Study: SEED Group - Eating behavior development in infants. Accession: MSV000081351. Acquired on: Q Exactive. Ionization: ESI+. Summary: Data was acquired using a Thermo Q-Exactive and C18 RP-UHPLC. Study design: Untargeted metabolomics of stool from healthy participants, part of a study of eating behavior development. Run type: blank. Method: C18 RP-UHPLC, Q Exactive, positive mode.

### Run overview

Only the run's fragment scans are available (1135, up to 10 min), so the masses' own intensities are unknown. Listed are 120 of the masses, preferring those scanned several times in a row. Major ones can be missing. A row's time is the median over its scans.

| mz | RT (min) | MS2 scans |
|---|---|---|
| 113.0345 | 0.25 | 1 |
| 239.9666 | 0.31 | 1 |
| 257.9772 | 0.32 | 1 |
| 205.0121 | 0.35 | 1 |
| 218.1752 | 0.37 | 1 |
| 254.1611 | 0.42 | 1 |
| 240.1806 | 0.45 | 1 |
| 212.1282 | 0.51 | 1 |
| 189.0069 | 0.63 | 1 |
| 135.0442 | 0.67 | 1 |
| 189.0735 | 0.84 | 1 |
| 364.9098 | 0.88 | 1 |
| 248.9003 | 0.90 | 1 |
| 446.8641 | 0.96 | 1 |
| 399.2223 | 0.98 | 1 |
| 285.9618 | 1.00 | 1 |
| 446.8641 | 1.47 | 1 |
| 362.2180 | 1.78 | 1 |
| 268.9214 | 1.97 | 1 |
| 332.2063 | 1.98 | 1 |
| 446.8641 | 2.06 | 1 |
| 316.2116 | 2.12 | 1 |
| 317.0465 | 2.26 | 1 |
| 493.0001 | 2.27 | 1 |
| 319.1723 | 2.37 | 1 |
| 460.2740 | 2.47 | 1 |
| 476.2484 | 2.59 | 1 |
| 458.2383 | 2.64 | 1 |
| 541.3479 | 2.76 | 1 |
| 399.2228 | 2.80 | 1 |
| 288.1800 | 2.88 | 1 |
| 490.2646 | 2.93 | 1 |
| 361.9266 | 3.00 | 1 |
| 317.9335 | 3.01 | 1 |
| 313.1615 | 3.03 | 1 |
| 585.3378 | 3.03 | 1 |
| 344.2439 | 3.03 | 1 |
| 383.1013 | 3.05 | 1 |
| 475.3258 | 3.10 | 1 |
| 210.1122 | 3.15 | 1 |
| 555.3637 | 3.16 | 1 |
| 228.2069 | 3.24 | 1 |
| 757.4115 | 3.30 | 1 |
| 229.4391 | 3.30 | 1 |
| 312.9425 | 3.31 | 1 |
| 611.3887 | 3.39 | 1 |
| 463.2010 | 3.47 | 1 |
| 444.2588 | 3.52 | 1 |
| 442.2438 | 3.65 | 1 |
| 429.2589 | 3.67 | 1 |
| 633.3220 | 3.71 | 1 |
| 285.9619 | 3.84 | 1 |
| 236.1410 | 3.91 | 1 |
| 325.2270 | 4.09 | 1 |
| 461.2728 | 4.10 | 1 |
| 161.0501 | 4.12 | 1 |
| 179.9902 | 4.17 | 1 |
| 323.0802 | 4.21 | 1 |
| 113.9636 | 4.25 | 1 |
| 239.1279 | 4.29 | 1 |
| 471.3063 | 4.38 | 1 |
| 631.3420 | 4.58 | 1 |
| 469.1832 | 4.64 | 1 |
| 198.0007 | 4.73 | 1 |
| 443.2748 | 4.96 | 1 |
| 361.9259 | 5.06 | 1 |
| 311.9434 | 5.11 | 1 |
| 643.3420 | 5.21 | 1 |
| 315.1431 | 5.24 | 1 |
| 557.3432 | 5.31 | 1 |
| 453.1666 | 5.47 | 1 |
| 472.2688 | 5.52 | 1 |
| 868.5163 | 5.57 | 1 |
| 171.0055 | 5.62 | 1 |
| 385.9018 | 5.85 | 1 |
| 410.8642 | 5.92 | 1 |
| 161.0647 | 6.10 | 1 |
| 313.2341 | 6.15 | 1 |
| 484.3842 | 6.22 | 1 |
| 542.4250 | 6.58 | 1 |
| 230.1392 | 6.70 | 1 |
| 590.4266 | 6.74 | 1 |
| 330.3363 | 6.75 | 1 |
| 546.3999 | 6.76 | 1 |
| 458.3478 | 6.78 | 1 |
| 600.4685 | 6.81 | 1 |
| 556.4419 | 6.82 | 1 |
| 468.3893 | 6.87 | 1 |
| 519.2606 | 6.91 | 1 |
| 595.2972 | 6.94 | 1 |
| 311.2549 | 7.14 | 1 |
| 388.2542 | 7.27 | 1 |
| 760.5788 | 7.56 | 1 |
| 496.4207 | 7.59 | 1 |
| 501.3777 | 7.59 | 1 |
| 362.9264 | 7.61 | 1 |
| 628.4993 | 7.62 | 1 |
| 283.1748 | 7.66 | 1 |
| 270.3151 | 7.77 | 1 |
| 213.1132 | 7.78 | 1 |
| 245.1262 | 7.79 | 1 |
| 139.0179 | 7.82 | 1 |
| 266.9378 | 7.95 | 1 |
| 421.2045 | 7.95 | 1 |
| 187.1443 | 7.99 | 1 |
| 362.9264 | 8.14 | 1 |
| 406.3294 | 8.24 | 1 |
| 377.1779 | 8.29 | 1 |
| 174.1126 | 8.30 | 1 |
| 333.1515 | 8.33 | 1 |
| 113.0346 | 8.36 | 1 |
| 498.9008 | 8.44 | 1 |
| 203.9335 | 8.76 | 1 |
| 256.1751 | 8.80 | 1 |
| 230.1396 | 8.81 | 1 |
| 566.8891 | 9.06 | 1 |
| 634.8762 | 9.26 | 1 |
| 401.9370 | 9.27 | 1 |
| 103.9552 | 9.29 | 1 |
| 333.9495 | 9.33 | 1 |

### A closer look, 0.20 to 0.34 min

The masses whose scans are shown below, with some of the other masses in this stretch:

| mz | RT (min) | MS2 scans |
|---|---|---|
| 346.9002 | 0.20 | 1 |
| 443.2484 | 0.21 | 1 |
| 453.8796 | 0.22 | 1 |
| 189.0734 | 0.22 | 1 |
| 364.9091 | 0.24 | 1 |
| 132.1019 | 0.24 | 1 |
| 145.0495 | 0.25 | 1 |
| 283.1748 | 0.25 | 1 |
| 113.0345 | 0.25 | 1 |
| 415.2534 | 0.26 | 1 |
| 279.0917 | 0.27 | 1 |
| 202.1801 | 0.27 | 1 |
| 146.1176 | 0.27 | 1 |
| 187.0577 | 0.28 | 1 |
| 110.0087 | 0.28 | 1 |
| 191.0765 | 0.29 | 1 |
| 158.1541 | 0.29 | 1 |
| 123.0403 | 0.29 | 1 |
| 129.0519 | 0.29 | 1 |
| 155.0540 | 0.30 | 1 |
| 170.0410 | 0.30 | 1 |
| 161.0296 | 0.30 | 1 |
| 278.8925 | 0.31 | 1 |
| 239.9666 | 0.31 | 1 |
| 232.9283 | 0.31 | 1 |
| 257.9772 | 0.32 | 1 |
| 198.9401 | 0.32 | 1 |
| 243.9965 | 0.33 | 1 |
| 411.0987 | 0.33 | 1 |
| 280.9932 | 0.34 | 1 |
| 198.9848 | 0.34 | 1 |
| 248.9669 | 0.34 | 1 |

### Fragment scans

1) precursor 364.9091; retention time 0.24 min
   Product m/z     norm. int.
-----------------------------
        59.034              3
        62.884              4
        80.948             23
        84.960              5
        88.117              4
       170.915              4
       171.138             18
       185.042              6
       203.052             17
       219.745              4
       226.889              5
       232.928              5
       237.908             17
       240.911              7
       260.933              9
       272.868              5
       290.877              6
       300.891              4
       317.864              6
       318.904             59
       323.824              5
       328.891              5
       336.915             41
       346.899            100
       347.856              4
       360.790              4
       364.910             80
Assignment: Reads as inorganic or metal-containing ion.

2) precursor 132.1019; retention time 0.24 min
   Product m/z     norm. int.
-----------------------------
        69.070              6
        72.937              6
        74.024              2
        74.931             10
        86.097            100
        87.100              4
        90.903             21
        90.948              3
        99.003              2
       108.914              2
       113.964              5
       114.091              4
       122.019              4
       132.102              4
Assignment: [M+H]+ of C6H13NO2; a weak lead is Leucine, CC(C)CC(N)C(=O)O or something close to it. Class: Carboxylic acids and derivatives.
Peak assignments: 132.102 = precursor | 86.097 = C5H12N+ loss of CH2O2 | 69.070 = C5H9+ loss of CH5NO2

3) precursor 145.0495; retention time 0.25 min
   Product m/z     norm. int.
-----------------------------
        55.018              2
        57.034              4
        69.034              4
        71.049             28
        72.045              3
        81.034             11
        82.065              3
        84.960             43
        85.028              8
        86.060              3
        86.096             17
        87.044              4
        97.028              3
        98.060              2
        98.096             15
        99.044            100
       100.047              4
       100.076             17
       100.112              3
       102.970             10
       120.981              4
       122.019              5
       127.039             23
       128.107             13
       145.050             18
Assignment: Precursor loses H2O to 127.039, CH2O2 to 99.044, CH2O2 + H2O to 81.034, C2H2O3 to 71.049. By mass alone: 127.039 C6H7O3+, 99.044 C5H7O2+, 85.028 C4H5O2+, 81.034 C5H5O+, 71.049 C4H7O+.

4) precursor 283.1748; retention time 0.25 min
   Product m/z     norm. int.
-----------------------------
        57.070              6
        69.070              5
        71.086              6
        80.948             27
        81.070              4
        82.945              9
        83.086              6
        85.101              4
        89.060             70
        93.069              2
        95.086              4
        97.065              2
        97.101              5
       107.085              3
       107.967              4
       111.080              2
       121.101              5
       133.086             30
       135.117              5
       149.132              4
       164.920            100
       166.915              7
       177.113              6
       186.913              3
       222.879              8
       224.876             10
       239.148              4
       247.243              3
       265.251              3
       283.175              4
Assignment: Ion formula probably C12H27O7+. Some main peaks are unassigned, so the spectrum may be mixed.

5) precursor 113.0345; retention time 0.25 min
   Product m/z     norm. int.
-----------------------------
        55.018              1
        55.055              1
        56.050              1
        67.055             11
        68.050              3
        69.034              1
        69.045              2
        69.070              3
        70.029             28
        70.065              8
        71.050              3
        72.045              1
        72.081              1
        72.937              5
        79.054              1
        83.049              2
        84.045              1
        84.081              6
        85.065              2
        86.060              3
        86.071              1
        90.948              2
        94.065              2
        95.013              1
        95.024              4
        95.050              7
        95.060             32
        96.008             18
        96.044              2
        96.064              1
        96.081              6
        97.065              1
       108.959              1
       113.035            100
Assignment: Composition C4H5N2O2+; not identified further.

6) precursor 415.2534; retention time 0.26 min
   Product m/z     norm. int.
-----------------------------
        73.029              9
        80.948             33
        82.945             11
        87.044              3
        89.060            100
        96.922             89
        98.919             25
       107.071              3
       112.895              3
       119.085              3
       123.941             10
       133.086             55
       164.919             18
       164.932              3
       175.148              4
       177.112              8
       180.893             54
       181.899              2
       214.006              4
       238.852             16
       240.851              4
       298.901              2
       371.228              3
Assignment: Likely Nonaethylene glycol, OCCOCCOCCOCCOCCOCCOCCOCCOCCO (C18H38O10, [M+H]+). Some main peaks are unassigned, so the spectrum may be mixed.

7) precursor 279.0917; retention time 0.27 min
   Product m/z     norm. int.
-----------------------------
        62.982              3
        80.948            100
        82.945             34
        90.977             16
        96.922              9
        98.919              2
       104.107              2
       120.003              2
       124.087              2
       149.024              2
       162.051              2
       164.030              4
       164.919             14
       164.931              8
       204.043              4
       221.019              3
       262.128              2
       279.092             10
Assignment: Ion formula probably C18H16OP+. The call may need more than this one scan. Some main peaks are unassigned, so the spectrum may be mixed.

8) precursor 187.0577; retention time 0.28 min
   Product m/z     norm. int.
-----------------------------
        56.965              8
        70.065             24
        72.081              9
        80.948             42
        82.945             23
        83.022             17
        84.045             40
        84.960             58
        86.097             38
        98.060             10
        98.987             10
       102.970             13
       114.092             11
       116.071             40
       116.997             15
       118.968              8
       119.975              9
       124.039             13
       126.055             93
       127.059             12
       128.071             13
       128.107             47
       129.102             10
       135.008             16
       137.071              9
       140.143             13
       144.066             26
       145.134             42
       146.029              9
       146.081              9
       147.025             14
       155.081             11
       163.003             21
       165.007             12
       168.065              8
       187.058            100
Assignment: By mass alone: 84.045 C4H6NO+. Commonly read as 84.045 (glutamate or glutamine fragment), though other structures fit.

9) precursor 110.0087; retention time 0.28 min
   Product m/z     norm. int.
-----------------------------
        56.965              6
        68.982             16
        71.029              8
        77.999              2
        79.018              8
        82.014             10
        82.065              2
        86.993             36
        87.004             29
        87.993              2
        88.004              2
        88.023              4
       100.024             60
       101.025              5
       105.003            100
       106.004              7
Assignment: Likely magnesium adduct ion: MgC3H4NO2+.

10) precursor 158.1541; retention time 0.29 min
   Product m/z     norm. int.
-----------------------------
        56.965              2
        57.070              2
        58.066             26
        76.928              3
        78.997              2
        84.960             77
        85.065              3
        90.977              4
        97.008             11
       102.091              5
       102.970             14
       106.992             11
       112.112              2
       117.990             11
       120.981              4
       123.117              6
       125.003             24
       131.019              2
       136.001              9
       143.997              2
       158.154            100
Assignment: Ion formula probably C9H20NO+. Some main peaks are unassigned, so the spectrum may be mixed.

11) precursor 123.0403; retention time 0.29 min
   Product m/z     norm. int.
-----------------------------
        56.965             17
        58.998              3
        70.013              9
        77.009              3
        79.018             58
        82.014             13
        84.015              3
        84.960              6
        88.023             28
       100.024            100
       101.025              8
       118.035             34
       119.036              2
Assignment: Likely magnesium adduct ion: MgC4H7N2O+. A better scan would help confirm this.

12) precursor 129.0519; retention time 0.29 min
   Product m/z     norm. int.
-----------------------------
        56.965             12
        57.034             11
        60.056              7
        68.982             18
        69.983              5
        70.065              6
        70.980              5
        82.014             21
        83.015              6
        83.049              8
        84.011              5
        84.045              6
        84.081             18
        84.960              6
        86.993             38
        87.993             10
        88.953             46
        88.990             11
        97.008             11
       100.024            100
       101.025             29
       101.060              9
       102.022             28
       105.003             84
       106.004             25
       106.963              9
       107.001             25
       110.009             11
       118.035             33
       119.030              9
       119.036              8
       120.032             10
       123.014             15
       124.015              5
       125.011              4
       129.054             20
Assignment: By mass alone: 84.045 C4H6NO+, 57.034 C3H5O+.

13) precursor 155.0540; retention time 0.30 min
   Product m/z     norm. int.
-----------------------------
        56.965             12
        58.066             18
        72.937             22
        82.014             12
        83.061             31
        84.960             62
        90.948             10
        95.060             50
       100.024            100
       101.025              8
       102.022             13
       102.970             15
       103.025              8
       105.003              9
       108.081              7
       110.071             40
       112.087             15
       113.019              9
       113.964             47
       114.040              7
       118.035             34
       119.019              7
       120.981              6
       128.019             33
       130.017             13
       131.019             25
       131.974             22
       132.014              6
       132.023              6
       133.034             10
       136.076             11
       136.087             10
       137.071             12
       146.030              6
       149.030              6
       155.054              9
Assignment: Reads as inorganic or metal-containing ion. A better scan would help confirm this.

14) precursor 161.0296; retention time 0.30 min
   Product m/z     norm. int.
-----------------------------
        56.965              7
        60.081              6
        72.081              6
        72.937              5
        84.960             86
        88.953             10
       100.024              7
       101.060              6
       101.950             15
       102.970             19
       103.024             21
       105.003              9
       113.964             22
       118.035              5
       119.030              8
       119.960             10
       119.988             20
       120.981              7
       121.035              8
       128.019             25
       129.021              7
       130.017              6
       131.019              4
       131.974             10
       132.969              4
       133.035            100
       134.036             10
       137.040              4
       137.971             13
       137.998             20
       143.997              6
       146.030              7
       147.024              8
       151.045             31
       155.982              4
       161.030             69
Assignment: Reads as inorganic or metal-containing ion. A better scan would help confirm this.

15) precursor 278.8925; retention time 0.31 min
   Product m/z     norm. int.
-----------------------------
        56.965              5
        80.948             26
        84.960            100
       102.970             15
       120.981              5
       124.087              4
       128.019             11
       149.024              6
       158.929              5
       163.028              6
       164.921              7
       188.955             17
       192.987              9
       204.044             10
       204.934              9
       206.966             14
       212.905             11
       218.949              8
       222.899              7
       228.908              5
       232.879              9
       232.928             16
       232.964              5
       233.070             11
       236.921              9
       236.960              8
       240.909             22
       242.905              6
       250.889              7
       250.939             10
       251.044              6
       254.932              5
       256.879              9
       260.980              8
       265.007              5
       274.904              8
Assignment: Reads as inorganic or metal-containing ion.

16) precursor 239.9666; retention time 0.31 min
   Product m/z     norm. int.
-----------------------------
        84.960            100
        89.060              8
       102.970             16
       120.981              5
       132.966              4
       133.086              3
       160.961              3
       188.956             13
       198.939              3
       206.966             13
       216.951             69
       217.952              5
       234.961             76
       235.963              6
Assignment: Reads as inorganic or metal-containing ion.

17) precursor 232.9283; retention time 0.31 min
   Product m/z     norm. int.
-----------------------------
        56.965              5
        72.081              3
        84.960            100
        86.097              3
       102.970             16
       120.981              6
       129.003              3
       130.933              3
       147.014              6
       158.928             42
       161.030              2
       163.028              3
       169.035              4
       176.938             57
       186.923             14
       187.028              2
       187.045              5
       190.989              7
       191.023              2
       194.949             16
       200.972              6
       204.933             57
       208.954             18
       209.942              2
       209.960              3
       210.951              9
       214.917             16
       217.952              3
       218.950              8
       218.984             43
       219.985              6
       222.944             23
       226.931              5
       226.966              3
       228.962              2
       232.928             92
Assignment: Reads as inorganic or metal-containing ion.

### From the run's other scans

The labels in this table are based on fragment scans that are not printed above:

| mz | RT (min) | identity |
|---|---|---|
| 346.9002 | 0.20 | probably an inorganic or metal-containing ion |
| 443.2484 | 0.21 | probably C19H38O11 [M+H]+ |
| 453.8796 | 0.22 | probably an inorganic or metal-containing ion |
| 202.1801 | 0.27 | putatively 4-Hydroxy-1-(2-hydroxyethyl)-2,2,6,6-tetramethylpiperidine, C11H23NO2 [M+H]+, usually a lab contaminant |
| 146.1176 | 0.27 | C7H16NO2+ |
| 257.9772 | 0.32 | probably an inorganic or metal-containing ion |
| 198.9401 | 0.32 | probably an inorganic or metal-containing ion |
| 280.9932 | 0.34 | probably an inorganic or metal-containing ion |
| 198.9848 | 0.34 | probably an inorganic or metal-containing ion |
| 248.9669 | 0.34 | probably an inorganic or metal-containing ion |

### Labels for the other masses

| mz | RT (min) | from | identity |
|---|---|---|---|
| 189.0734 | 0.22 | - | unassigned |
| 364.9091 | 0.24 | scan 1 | probably an inorganic or metal-containing ion |
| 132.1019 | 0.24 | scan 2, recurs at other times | tentatively Leucine or an isomer, C6H13NO2 [M+H]+ (perhaps background, or a peak's tail) |
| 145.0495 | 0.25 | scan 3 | unassigned |
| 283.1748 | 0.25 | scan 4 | tentatively C12H27O7+ (the spectrum may be mixed) |
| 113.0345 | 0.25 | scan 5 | probably C4H5N2O2+ |
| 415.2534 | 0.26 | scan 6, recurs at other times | likely Nonaethylene glycol, C18H38O10 [M+H]+ (the spectrum may be mixed), usually a lab contaminant (perhaps background, or a peak's tail) |
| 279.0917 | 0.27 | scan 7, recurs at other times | tentatively C18H16OP+ (the spectrum may be mixed) (perhaps background, or a peak's tail) |
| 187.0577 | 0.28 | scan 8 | unassigned |
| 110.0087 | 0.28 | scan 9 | probably a magnesium adduct ion |
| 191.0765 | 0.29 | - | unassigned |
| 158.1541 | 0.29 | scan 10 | tentatively C9H20NO+ (the spectrum may be mixed) |
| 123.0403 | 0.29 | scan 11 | probably a magnesium adduct ion |
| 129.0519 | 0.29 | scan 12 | unassigned |
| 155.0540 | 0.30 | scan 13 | probably an inorganic or metal-containing ion |
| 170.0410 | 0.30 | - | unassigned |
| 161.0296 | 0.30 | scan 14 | probably an inorganic or metal-containing ion |
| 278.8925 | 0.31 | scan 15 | probably an inorganic or metal-containing ion |
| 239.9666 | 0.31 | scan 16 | probably an inorganic or metal-containing ion |
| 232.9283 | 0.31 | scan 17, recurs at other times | probably an inorganic or metal-containing ion (perhaps background, or a peak's tail) |
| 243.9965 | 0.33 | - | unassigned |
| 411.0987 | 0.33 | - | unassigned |